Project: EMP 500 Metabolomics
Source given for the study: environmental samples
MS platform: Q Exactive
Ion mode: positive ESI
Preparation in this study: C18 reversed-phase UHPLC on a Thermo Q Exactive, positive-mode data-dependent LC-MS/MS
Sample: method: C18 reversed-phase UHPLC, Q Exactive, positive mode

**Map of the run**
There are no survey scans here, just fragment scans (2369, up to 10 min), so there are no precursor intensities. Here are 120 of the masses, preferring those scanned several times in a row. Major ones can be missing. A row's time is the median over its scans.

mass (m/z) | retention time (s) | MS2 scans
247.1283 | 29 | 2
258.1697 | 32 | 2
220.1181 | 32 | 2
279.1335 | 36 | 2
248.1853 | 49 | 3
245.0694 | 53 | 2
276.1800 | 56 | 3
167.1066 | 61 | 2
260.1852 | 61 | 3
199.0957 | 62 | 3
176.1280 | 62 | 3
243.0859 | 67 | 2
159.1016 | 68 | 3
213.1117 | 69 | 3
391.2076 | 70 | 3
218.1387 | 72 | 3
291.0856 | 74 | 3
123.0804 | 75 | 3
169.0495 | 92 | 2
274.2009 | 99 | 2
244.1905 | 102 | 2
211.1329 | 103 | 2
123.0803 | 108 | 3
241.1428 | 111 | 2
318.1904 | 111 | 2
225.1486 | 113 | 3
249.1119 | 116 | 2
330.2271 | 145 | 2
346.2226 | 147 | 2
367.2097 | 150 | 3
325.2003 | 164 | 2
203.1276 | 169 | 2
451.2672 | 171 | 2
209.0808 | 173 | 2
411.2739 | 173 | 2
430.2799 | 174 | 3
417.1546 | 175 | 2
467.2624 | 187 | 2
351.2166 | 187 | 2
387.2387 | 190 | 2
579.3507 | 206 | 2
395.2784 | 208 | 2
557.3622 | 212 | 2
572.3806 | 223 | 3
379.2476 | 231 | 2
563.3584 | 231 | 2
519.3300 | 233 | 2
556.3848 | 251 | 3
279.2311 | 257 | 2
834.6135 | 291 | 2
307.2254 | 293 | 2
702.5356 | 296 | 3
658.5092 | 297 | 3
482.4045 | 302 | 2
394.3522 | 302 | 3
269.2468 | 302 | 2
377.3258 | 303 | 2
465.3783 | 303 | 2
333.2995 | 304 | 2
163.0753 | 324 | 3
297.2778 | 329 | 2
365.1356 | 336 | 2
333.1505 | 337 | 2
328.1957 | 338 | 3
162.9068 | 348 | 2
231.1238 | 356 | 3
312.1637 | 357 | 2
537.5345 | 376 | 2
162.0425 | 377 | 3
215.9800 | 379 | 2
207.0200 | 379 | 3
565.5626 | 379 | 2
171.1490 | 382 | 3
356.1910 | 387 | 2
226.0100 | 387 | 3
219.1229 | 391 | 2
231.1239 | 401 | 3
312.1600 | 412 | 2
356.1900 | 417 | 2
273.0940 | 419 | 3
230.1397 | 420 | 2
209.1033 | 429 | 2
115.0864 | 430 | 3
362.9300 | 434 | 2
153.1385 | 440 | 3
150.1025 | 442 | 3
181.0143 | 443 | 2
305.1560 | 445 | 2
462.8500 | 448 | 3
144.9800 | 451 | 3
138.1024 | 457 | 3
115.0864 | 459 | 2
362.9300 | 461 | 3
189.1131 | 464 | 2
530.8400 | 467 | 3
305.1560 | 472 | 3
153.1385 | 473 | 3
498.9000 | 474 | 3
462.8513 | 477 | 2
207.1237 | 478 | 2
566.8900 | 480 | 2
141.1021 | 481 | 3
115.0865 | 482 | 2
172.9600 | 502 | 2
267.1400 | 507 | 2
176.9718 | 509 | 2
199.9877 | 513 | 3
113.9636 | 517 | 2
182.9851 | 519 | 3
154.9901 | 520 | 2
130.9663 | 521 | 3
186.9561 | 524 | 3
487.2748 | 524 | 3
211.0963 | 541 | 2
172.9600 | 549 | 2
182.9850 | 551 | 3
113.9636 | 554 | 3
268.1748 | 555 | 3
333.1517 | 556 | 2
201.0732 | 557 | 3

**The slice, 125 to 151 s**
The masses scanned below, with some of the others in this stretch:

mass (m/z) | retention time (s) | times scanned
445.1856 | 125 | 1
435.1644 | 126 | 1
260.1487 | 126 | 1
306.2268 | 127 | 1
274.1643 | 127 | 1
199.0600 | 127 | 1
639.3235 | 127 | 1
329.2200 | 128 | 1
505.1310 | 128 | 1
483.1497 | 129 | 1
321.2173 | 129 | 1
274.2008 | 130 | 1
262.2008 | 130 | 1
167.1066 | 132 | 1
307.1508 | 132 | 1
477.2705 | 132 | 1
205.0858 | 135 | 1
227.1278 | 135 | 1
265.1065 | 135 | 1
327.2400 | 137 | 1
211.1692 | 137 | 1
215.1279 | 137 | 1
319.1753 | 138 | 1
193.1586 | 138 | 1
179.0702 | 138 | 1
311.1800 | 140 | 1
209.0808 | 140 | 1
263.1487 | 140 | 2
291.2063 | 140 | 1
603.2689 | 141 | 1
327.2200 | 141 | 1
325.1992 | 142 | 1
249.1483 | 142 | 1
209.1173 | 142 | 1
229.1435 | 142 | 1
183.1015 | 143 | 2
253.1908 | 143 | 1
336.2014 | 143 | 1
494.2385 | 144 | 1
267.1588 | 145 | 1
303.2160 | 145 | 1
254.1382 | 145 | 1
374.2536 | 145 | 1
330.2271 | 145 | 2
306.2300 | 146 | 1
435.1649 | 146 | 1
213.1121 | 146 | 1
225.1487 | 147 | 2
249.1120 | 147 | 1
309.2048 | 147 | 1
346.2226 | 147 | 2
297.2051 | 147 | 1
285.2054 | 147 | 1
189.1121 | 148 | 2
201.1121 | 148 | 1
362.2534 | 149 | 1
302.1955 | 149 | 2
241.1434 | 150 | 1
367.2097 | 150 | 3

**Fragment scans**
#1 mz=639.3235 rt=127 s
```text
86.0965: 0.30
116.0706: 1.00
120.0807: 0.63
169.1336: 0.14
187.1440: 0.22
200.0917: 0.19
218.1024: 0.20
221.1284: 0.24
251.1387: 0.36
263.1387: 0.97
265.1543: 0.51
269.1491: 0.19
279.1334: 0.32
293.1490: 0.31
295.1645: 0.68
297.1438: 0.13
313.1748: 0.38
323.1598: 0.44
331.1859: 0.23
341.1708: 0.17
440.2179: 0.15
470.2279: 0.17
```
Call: C30H47N4O11+; most likely C30H46N4O11 as [M+H]+. No structure assigned. Estimated probability 0.96.
Peaks: 86.0965 C5H12N+; 116.0706 C5H10NO2+; 120.0807 C8H10N+; 169.1336 C9H17N2O+; 187.1440 C9H19N2O2+; 200.0917 C9H14NO4+; 218.1024 C9H16NO5+; 221.1284 C12H17N2O2+; 251.1387 C13H19N2O3+; 263.1387 C14H19N2O3+; 265.1543 C14H21N2O3+; 269.1491 C13H21N2O4+; 279.1334 C14H19N2O4+; 293.1490 C15H21N2O4+; 295.1645 C15H23N2O4+; 297.1438 C14H21N2O5+; 313.1748 C15H25N2O5+; 323.1598 C16H23N2O5+; 331.1859 C15H27N2O6+; 341.1708 C16H25N2O6+; 440.2179 C26H32O6+•
Ranked candidates for C30H46N4O11 [M+H]+: CC(C)CC(NC(=O)C(NCC(=O)C(O)C(O)C(O)CO)C(C)O)C(=O)NC(Cc1ccccc1)C(=O)N1CCCC1C(=O)O (in silico): 0.18; not listed: 0.82

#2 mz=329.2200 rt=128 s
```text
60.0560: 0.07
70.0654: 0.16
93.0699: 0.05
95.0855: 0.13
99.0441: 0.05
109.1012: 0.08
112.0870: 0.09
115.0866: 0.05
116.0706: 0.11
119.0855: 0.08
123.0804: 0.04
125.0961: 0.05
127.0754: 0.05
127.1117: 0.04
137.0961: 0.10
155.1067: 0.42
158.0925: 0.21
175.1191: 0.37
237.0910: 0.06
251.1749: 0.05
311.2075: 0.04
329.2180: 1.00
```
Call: C15H29N4O4+; most likely C15H28N4O4 as [M+H]+. No structure assigned. Estimated probability 0.70.
Peaks: 70.0654 C4H8N+; 93.0699 C7H9+; 95.0855 C7H11+; 99.0441 C5H7O2+; 109.1012 C8H13+; 112.0870 C5H10N3+; 115.0866 C5H11N2O+; 116.0706 C5H10NO2+; 119.0855 C9H11+; 123.0804 C8H11O+; 125.0961 C8H13O+; 127.0754 C7H11O2+; 127.1117 C8H15O+; 137.0961 C9H13O+; 155.1067 C9H15O2+; 158.0925 C6H12N3O2+; 175.1191 C6H15N4O2+; 251.1749 C14H23N2O2+ (CH6N2O2 lost); 311.2075 C15H27N4O3+ (H2O lost); 329.2180 precursor

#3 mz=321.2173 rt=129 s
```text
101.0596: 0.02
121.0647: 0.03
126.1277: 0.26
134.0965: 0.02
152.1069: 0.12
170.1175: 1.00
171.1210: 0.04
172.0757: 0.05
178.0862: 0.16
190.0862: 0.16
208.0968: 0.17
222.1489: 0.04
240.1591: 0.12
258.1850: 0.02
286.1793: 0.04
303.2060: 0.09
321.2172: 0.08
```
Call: Best ion formula, uncertain: C18H29N2O3+. Estimated probability 0.51.
Peaks: 126.1277 C8H16N+; 152.1069 C9H14NO+; 170.1175 C9H16NO2+; 172.0757 C11H10NO+; 178.0862 C10H12NO2+; 190.0862 C11H12NO2+; 208.0968 C11H14NO3+; 240.1591 C13H22NO3+ (C5H7N lost); 286.1793 C18H24NO2+ (H2O + NH3 lost); 303.2060 C18H27N2O2+ (H2O lost); 321.2172 precursor

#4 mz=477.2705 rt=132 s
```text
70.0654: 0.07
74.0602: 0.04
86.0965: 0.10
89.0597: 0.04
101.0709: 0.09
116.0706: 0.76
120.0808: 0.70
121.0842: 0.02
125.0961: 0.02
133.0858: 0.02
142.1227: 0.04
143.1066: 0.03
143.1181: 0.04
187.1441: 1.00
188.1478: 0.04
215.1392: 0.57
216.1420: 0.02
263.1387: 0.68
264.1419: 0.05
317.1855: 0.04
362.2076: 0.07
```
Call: C24H37N4O6+; most likely C24H36N4O6 as [M+H]+. No structure assigned. Estimated probability 0.99.
Peaks: 70.0654 C4H8N+; 86.0965 C5H12N+; 101.0709 C4H9N2O+; 116.0706 C5H10NO2+; 120.0808 C8H10N+; 187.1441 C9H19N2O2+; 215.1392 C10H19N2O3+; 263.1387 C14H19N2O3+; 362.2076 C19H28N3O4+
Ranked candidates for C24H36N4O6 [M+H]+: CCC(C)C(NC(=O)C(N)C(C)O)C(=O)NC(Cc1ccccc1)C(=O)N1CCCC1C(=O)O (in silico): 0.19; CC(C)CC(NC(=O)C(N)C(C)O)C(=O)NC(Cc1ccccc1)C(=O)N1CCCC1C(=O)O (in silico): 0.03; not listed: 0.78

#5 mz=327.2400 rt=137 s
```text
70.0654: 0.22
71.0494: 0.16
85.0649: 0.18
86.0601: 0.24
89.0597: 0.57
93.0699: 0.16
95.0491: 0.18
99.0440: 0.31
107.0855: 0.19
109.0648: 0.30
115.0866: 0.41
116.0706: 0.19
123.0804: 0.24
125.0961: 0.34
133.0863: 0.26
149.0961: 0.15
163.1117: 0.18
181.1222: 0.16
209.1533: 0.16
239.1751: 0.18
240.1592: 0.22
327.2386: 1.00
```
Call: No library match. Formula: undetermined. By mass alone: 163.1117 C11H15O+, 149.0961 C10H13O+, 125.0961 C8H13O+, 123.0804 C8H11O+, 116.0706 C5H10NO2+, 115.0866 C5H11N2O+, 109.0648 C7H9O+, 107.0855 C8H11+, 99.0440 C5H7O2+, 95.0491 C6H7O+, 93.0699 C7H9+, 89.0597 C4H9O2+, 86.0601 C4H8NO+, 85.0649 C5H9O+, 71.0494 C4H7O+, 70.0654 C4H8N+.

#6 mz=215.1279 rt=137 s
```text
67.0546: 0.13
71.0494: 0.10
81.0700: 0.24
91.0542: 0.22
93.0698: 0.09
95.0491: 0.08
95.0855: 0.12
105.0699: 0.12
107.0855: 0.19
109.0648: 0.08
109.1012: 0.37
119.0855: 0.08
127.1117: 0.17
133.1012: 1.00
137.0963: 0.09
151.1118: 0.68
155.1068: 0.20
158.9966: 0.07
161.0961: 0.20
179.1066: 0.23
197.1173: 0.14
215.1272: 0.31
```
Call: Level 3: related to the [M+H]+ ion of Dodecanedioic acid, O=C(O)CCCCCCCCCCC(=O)O, with -CH4 (-16.0313 Da). Ion C11H19O4+, neutral C11H18O4. The formula is firmer than the structure.
Peaks: 67.0546 C5H7+; 71.0494 C4H7O+; 81.0700 C6H9+; 91.0542 C7H7+; 93.0698 C7H9+; 95.0491 C6H7O+; 95.0855 C7H11+; 105.0699 C8H9+; 107.0855 C8H11+; 109.0648 C7H9O+; 109.1012 C8H13+; 119.0855 C9H11+; 133.1012 C10H13+; 151.1118 C10H15O+ (CH2O2 + H2O lost); 161.0961 C11H13O+ (3 H2O lost); 179.1066 C11H15O2+ (2 H2O lost); 197.1173 C11H17O3+ (H2O lost); 215.1272 precursor

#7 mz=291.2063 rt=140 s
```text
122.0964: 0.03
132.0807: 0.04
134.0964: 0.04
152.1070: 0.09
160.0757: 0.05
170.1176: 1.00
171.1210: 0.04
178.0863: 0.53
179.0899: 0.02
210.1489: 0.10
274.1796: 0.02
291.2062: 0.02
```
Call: Best ion formula, uncertain: C17H27N2O2+. Estimated probability 0.81.
Peaks: 152.1070 C9H14NO+; 160.0757 C10H10NO+; 170.1176 C9H16NO2+; 178.0863 C10H12NO2+; 210.1489 C12H20NO2+ (C5H7N lost); 291.2062 precursor

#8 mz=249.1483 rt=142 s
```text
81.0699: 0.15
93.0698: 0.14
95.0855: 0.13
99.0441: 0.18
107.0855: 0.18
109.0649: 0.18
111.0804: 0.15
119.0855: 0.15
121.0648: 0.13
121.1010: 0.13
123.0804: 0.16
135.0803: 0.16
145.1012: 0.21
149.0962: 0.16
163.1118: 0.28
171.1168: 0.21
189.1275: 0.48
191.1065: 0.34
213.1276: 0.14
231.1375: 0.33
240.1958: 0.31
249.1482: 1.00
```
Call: The ion is C15H21O3+. Estimated probability 1.00.
Peaks: 81.0699 C6H9+; 93.0698 C7H9+; 95.0855 C7H11+; 99.0441 C5H7O2+; 107.0855 C8H11+; 109.0649 C7H9O+; 111.0804 C7H11O+; 119.0855 C9H11+; 121.0648 C8H9O+; 121.1010 C9H13+; 123.0804 C8H11O+; 135.0803 C9H11O+; 145.1012 C11H13+; 149.0962 C10H13O+; 163.1118 C11H15O+ (C4H6O2 lost); 171.1168 C13H15+ (C2H6O3 lost); 189.1275 C13H17O+ (C2H4O2 lost); 191.1065 C12H15O2+ (C3H6O lost); 213.1276 C15H17O+ (2 H2O lost); 231.1375 C15H19O2+ (H2O lost); 249.1482 precursor

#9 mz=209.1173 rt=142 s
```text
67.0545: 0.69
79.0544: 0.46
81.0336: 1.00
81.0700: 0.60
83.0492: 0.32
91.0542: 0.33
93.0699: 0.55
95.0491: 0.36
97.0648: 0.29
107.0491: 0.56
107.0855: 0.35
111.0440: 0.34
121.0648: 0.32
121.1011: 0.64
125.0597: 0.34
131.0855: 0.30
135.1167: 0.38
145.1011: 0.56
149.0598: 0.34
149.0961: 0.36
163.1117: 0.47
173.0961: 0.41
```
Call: The ion is C12H17O3+. Estimated probability 1.00.
Peaks: 67.0545 C5H7+; 79.0544 C6H7+; 81.0336 C5H5O+; 81.0700 C6H9+; 83.0492 C5H7O+; 91.0542 C7H7+; 93.0699 C7H9+; 95.0491 C6H7O+; 97.0648 C6H9O+; 107.0491 C7H7O+; 107.0855 C8H11+; 111.0440 C6H7O2+ (C6H10O lost); 121.0648 C8H9O+ (C4H8O2 lost); 121.1011 C9H13+ (C3H4O3 lost); 125.0597 C7H9O2+ (C5H8O lost); 131.0855 C10H11+ (C2H6O3 lost); 135.1167 C10H15+ (C2H2O3 lost); 145.1011 C11H13+ (CH2O2 + H2O lost); 149.0598 C9H9O2+ (C3H8O lost); 149.0961 C10H13O+ (C2H4O2 lost); 163.1117 C11H15O+ (CH2O2 lost); 173.0961 C12H13O+ (2 H2O lost)

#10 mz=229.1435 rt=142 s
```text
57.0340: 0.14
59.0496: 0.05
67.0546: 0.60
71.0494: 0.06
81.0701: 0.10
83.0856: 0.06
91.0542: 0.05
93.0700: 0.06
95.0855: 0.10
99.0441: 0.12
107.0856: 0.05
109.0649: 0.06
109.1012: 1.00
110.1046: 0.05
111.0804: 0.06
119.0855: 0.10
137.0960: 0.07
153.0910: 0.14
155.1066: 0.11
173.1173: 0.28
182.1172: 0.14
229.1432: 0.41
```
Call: C12H21O4+; most likely C12H20O4 as [M+H]+. No structure assigned. Estimated probability 0.93.
Peaks: 57.0340 C3H5O+; 59.0496 C3H7O+; 67.0546 C5H7+; 71.0494 C4H7O+; 81.0701 C6H9+; 83.0856 C6H11+; 91.0542 C7H7+; 93.0700 C7H9+; 95.0855 C7H11+; 99.0441 C5H7O2+; 107.0856 C8H11+; 109.0649 C7H9O+; 109.1012 C8H13+; 111.0804 C7H11O+; 119.0855 C9H11+; 137.0960 C9H13O+ (C3H8O3 lost); 153.0910 C9H13O2+ (C3H8O2 lost); 155.1066 C9H15O2+ (C3H6O2 lost); 173.1173 C9H17O3+ (C3H4O lost); 229.1432 precursor

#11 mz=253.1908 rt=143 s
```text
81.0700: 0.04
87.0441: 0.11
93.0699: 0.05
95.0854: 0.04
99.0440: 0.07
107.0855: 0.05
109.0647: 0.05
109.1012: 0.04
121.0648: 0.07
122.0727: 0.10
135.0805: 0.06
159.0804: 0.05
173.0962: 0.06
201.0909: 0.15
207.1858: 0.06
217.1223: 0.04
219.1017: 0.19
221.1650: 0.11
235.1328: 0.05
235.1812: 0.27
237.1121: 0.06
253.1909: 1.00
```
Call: The ion is C14H25N2O2+. Estimated probability 0.99.
Peaks: 81.0700 C6H9+; 87.0441 C4H7O2+; 93.0699 C7H9+; 95.0854 C7H11+; 99.0440 C5H7O2+; 107.0855 C8H11+; 109.0647 C7H9O+; 109.1012 C8H13+; 121.0648 C8H9O+; 122.0727 C8H10O+•; 135.0805 C9H11O+; 207.1858 C13H23N2+ (CH2O2 lost); 221.1650 C13H21N2O+ (CH4O lost); 235.1812 C14H23N2O+ (H2O lost); 253.1909 precursor

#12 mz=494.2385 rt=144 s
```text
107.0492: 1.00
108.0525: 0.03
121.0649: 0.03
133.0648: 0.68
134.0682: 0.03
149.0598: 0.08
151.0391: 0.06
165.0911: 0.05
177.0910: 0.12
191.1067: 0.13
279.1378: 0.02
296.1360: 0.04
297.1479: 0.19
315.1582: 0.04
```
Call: Putatively 1,7-bis(4-hydroxyphenyl)-5-[(2R,3R,4S,5S,6R)-3,4,5-trihydroxy-6-(hydroxymethyl)oxan-2-yl]oxyheptan-3-one (C25H32O9, [M+NH4]+): O=C(CCc1ccc(O)cc1)CC(CCc1ccc(O)cc1)OC1OC(CO)C(O)C(O)C1O No standard was run, so an isomer is possible.
Peaks: 107.0492 C7H7O+; 121.0649 C8H9O+; 133.0648 C9H9O+; 149.0598 C9H9O2+; 165.0911 C10H13O2+; 177.0910 C11H13O2+; 191.1067 C12H15O2+; 297.1479 C19H21O3+; 315.1582 C19H23O4+

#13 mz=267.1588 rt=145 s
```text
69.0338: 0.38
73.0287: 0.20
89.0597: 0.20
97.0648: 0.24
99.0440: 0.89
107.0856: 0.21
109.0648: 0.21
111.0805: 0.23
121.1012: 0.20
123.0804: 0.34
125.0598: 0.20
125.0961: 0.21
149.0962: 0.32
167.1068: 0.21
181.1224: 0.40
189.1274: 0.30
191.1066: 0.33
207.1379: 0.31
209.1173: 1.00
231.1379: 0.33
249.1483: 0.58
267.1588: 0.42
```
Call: The ion is C15H23O4+. Estimated probability 1.00.
Peaks: 69.0338 C4H5O+; 73.0287 C3H5O2+; 97.0648 C6H9O+; 99.0440 C5H7O2+; 107.0856 C8H11+; 109.0648 C7H9O+; 111.0805 C7H11O+; 121.1012 C9H13+; 123.0804 C8H11O+; 125.0598 C7H9O2+; 125.0961 C8H13O+; 149.0962 C10H13O+; 167.1068 C10H15O2+; 181.1224 C11H17O2+ (C4H6O2 lost); 189.1274 C13H17O+ (C2H6O3 lost); 191.1066 C12H15O2+ (C3H8O2 lost); 207.1379 C13H19O2+ (C2H4O2 lost); 209.1173 C12H17O3+ (C3H6O lost); 231.1379 C15H19O2+ (2 H2O lost); 249.1483 C15H21O3+ (H2O lost); 267.1588 precursor

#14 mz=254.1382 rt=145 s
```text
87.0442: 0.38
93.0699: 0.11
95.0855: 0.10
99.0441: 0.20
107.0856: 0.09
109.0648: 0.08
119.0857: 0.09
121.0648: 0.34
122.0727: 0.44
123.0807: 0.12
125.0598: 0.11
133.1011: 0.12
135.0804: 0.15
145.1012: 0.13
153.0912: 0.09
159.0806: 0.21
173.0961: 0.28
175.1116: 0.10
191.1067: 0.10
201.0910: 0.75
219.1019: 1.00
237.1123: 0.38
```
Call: The ion is C13H20NO4+. Estimated probability 1.00.
Peaks: 87.0442 C4H7O2+; 93.0699 C7H9+; 95.0855 C7H11+; 99.0441 C5H7O2+; 107.0856 C8H11+; 109.0648 C7H9O+; 119.0857 C9H11+; 121.0648 C8H9O+; 122.0727 C8H10O+•; 123.0807 C8H11O+; 125.0598 C7H9O2+; 133.1011 C10H13+; 135.0804 C9H11O+; 145.1012 C11H13+; 153.0912 C9H13O2+; 159.0806 C11H11O+; 173.0961 C12H13O+; 175.1116 C12H15O+ (CH5NO3 lost); 191.1067 C12H15O2+ (CH5NO2 lost); 201.0910 C13H13O2+ (2 H2O + NH3 lost); 219.1019 C13H15O3+ (H2O + NH3 lost); 237.1123 C13H17O4+ (NH3 lost)

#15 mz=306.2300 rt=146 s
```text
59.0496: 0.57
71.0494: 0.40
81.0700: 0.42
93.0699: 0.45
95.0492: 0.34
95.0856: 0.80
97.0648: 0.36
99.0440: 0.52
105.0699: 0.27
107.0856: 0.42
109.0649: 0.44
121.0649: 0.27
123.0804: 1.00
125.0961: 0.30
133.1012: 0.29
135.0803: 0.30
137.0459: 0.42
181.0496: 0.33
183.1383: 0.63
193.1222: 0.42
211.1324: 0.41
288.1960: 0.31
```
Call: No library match. Formula: undetermined. By mass alone: 137.0459 C5H5N4O+, 105.0699 C8H9+, 99.0440 C5H7O2+, 97.0648 C6H9O+, 95.0856 C7H11+, 95.0492 C6H7O+, 93.0699 C7H9+, 81.0700 C6H9+, 71.0494 C4H7O+, 59.0496 C3H7O+.

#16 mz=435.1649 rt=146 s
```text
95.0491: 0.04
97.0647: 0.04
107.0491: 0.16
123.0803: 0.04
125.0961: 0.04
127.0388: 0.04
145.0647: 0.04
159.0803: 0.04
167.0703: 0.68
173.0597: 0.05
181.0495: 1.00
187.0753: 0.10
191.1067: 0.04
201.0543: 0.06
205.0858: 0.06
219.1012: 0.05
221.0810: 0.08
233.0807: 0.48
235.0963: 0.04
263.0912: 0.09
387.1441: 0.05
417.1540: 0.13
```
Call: C22H27O9+; most likely C22H26O9 as [M+H]+. No structure assigned. Estimated probability 0.98.
Peaks: 95.0491 C6H7O+; 107.0491 C7H7O+; 145.0647 C10H9O+; 159.0803 C11H11O+; 167.0703 C9H11O3+; 173.0597 C11H9O2+; 181.0495 C9H9O4+; 187.0753 C12H11O2+; 191.1067 C12H15O2+; 201.0543 C12H9O3+; 205.0858 C12H13O3+; 219.1012 C13H15O3+; 221.0810 C12H13O4+; 233.0807 C13H13O4+; 235.0963 C13H15O4+; 263.0912 C14H15O5+; 387.1441 C21H23O7+ (CH4O2 lost); 417.1540 C22H25O8+ (H2O lost)
Ranked candidates for C22H26O9 [M+H]+: Ciwujiatone, COc1cc(C(=O)C2COC(c3cc(OC)c(O)c(OC)c3)C2CO)cc(OC)c1O: 0.49; not listed: 0.51

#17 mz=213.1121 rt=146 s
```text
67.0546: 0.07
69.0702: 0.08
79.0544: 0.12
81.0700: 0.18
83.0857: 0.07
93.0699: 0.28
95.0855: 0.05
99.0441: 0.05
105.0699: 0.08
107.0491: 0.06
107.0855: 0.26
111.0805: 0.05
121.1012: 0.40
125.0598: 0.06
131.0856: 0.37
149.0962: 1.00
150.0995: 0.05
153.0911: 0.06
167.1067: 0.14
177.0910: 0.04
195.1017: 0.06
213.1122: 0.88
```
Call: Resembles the [M+H]+ spectrum of FA 12:2;O2 (m/z 229.1434); the precursor differs by -CH4. So [M+H]+ of C11H16O4. The formula is firmer than the structure.
Peaks: 67.0546 C5H7+; 69.0702 C5H9+; 79.0544 C6H7+; 81.0700 C6H9+; 83.0857 C6H11+; 93.0699 C7H9+; 95.0855 C7H11+; 105.0699 C8H9+; 107.0491 C7H7O+; 107.0855 C8H11+; 121.1012 C9H13+ (C2H4O4 lost); 125.0598 C7H9O2+ (C4H8O2 lost); 131.0856 C10H11+; 149.0962 C10H13O+ (CH2O2 + H2O lost); 167.1067 C10H15O2+ (CH2O2 lost); 177.0910 C11H13O2+ (2 H2O lost); 213.1122 precursor

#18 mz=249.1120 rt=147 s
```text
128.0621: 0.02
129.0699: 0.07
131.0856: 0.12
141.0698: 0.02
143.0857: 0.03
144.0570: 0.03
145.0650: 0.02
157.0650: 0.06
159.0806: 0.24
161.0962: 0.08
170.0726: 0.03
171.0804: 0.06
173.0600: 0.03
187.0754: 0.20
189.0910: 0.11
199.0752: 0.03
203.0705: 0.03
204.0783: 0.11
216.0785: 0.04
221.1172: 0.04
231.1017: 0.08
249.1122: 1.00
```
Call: The ion is C14H17O4+. Estimated probability 1.00.
Peaks: 128.0621 C10H8+•; 129.0699 C10H9+; 131.0856 C10H11+; 141.0698 C11H9+; 143.0857 C11H11+; 144.0570 C10H8O+•; 145.0650 C10H9O+; 157.0650 C11H9O+ (C3H8O3 lost); 159.0806 C11H11O+ (C3H6O3 lost); 161.0962 C11H13O+ (C3H4O3 lost); 170.0726 C12H10O+•; 171.0804 C12H11O+ (C2H6O3 lost); 173.0600 C11H9O2+ (C3H8O2 lost); 187.0754 C12H11O2+ (C2H6O2 lost); 189.0910 C12H13O2+ (C2H4O2 lost); 199.0752 C13H11O2+; 203.0705 C12H11O3+ (C2H6O lost); 204.0783 C12H12O3+•; 216.0785 C13H12O3+•; 221.1172 C13H17O3+ (CO lost); 231.1017 C14H15O3+ (H2O lost); 249.1122 precursor

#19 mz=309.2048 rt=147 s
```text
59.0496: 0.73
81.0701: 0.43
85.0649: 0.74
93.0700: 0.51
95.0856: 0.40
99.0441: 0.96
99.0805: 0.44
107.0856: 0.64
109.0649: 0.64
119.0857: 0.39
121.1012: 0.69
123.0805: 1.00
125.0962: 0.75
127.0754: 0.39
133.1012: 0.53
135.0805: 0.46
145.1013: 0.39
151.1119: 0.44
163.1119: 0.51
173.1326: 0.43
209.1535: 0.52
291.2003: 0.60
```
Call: The ion is C18H29O4+. Estimated probability 0.99.
Peaks: 59.0496 C3H7O+; 81.0701 C6H9+; 85.0649 C5H9O+; 93.0700 C7H9+; 95.0856 C7H11+; 99.0441 C5H7O2+; 99.0805 C6H11O+; 107.0856 C8H11+; 109.0649 C7H9O+; 119.0857 C9H11+; 121.1012 C9H13+; 123.0805 C8H11O+; 125.0962 C8H13O+; 127.0754 C7H11O2+; 133.1012 C10H13+; 135.0805 C9H11O+; 145.1013 C11H13+; 151.1119 C10H15O+; 163.1119 C11H15O+; 173.1326 C13H17+; 209.1535 C13H21O2+

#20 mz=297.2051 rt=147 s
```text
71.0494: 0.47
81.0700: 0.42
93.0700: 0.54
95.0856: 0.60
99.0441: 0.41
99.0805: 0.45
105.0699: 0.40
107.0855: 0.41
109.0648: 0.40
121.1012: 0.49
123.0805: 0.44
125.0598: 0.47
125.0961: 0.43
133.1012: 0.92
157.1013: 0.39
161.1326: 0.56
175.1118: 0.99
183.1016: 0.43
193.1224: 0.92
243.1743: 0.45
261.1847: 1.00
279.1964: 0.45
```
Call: The ion is C17H29O4+. Estimated probability 0.94.
Peaks: 71.0494 C4H7O+; 81.0700 C6H9+; 93.0700 C7H9+; 95.0856 C7H11+; 99.0441 C5H7O2+; 99.0805 C6H11O+; 105.0699 C8H9+; 107.0855 C8H11+; 109.0648 C7H9O+; 121.1012 C9H13+; 123.0805 C8H11O+; 125.0598 C7H9O2+; 125.0961 C8H13O+; 133.1012 C10H13+; 157.1013 C12H13+; 161.1326 C12H17+; 183.1016 C10H15O3+; 193.1224 C12H17O2+; 243.1743 C17H23O+ (3 H2O lost); 261.1847 C17H25O2+ (2 H2O lost); 279.1964 C17H27O3+ (H2O lost)

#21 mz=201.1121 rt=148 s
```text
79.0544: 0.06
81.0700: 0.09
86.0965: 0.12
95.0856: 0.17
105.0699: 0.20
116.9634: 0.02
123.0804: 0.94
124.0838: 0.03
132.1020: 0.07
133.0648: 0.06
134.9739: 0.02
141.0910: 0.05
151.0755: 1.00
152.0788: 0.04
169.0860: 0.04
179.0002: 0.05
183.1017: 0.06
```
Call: Formula only (level 4): ion C10H17O4+; adduct uncertain.
Peaks: 79.0544 C6H7+; 81.0700 C6H9+; 95.0856 C7H11+; 105.0699 C8H9+; 123.0804 C8H11O+ (C2H6O3 lost); 133.0648 C9H9O+; 141.0910 C8H13O2+ (C2H4O2 lost); 151.0755 C9H11O2+; 183.1017 C10H15O3+ (H2O lost)

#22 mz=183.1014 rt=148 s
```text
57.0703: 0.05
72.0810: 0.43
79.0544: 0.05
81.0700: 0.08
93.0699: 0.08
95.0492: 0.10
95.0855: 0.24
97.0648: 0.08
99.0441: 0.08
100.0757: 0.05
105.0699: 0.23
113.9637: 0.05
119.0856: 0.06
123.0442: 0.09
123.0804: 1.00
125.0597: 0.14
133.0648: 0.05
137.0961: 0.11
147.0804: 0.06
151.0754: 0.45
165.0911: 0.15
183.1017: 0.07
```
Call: The ion is C10H15O3+. Estimated probability 1.00.
Peaks: 57.0703 C4H9+; 79.0544 C6H7+; 81.0700 C6H9+; 93.0699 C7H9+ (C3H6O3 lost); 95.0492 C6H7O+ (C4H8O2 lost); 95.0855 C7H11+ (C3H4O3 lost); 97.0648 C6H9O+ (C4H6O2 lost); 99.0441 C5H7O2+ (C5H8O lost); 105.0699 C8H9+ (C2H6O3 lost); 119.0856 C9H11+ (CH2O2 + H2O lost); 123.0442 C7H7O2+ (C3H8O lost); 123.0804 C8H11O+ (C2H4O2 lost); 125.0597 C7H9O2+ (C3H6O lost); 133.0648 C9H9O+; 137.0961 C9H13O+ (CH2O2 lost); 147.0804 C10H11O+ (2 H2O lost); 151.0754 C9H11O2+ (CH4O lost); 165.0911 C10H13O2+ (H2O lost); 183.1017 precursor

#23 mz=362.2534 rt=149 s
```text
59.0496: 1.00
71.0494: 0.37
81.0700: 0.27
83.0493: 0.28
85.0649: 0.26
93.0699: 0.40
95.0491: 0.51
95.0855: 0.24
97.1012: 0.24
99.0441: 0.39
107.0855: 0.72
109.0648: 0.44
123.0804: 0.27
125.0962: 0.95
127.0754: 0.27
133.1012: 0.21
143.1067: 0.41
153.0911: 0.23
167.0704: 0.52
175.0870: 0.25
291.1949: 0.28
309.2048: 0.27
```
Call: C18H36NO6+; most likely C18H32O6 as [M+NH4]+. No structure assigned. Estimated probability 0.99.
Peaks: 59.0496 C3H7O+; 71.0494 C4H7O+; 81.0700 C6H9+; 83.0493 C5H7O+; 85.0649 C5H9O+; 93.0699 C7H9+; 95.0491 C6H7O+; 95.0855 C7H11+; 97.1012 C7H13+; 99.0441 C5H7O2+; 107.0855 C8H11+; 109.0648 C7H9O+; 123.0804 C8H11O+; 125.0962 C8H13O+; 127.0754 C7H11O2+; 133.1012 C10H13+; 143.1067 C8H15O2+; 153.0911 C9H13O2+; 167.0704 C9H11O3+; 291.1949 C18H27O3+; 309.2048 C18H29O4+ (2 H2O + NH3 lost)
Ranked candidates for C18H32O6 [M+NH4]+: delta14-10-PhytoF, CCC(O)C=CC1OC(C(O)CCCCCCCC(=O)O)CC1O: 0.06; delta14-9-PhytoF, CCC(O)C=CC(O)C1CC(O)C(CCCCCCCC(=O)O)O1: 0.05; FA 18:2+4O, CCC(O)C1CC(O)C(C=CC(O)CCCCCCCC(=O)O)O1: 0.04; not listed: 0.85

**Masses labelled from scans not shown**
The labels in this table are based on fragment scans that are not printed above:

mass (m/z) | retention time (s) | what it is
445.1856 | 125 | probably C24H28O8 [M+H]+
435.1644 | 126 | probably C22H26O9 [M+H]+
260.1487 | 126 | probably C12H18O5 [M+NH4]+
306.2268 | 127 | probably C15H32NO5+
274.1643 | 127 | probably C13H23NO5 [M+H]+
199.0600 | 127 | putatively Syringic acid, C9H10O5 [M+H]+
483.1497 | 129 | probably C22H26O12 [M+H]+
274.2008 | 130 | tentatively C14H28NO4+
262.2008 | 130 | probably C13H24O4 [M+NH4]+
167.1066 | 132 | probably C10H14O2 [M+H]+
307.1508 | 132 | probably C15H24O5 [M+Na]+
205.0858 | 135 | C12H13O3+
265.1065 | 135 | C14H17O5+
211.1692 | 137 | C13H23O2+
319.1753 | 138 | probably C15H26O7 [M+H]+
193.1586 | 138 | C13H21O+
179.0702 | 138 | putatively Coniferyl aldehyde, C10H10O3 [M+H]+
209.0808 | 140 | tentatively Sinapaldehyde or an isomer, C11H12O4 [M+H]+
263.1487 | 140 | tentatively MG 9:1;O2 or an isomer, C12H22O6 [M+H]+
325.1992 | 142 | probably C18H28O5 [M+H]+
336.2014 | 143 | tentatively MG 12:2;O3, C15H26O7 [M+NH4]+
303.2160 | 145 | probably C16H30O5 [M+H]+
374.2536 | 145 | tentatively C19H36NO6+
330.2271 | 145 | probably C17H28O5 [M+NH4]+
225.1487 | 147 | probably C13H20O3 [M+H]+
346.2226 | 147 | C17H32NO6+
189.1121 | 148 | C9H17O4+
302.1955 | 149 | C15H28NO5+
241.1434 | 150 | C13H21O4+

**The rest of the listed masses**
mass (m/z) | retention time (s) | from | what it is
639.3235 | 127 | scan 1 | probably C30H46N4O11 [M+H]+
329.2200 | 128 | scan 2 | probably C15H28N4O4 [M+H]+
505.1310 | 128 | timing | probably [M+Na]+ of the molecule that gives 483.1497 (C22H26O12)
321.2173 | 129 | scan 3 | tentatively C18H29N2O3+
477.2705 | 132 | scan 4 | probably C24H36N4O6 [M+H]+
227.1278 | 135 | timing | probably [M+H-2H2O]+ of the molecule that gives 263.1487 (tentatively MG 9:1;O2 or an isomer)
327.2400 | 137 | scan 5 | unlabelled
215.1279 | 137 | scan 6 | probably C11H18O4 [M+H]+
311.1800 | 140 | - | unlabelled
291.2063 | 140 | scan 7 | tentatively C17H27N2O2+
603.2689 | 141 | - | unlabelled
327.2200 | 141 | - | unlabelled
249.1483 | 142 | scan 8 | C15H21O3+
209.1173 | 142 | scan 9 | C12H17O3+
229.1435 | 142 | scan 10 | probably C12H20O4 [M+H]+
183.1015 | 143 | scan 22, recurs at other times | C10H15O3+ (perhaps background, or a peak's tail)
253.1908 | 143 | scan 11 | C14H25N2O2+
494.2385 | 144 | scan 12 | putatively 1,7-bis(4-hydroxyphenyl)-5-[(2R,3R,4S,5S,6R)-3,4,5-trihydroxy-6-(hydroxymethyl)oxan-2-yl]oxyheptan-3-one or an isomer, C25H32O9 [M+NH4]+
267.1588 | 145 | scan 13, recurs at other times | C15H23O4+ (perhaps background, or a peak's tail)
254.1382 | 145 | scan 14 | C13H20NO4+
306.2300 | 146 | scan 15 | unlabelled
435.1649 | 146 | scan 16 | probably C22H26O9 [M+H]+
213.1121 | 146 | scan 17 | probably C11H16O4 [M+H]+
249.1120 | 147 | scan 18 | C14H17O4+
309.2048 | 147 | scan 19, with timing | probably [M+H-2H2O]+ of the molecule that gives 362.2534 (C18H32O6)
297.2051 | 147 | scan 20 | C17H29O4+
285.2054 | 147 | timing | probably [M+H-H2O]+ of the molecule that gives 303.2160 (C16H30O5)
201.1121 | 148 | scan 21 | C10H17O4+
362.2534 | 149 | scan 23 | probably C18H32O6 [M+NH4]+
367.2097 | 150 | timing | probably [M+Na]+ of the molecule that gives 362.2534 (C18H32O6)

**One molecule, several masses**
- At 129 s, 2 masses probably come from one molecule, C22H26O12: 483.1497 [M+H]+ and 505.1310 [M+Na]+.
- At 140 s, 2 masses probably come from one molecule, tentatively MG 9:1;O2 or an isomer (C12H22O6): 263.1487 [M+H]+ and 227.1278 [M+H-2H2O]+.
- At 145 s, 2 masses probably come from one molecule, C16H30O5: 303.2160 [M+H]+ and 285.2054 [M+H-H2O]+.
- At 149 s, 3 masses probably come from one molecule, C18H32O6: 362.2534 [M+NH4]+, 367.2097 [M+Na]+ and 309.2048 [M+H-2H2O]+.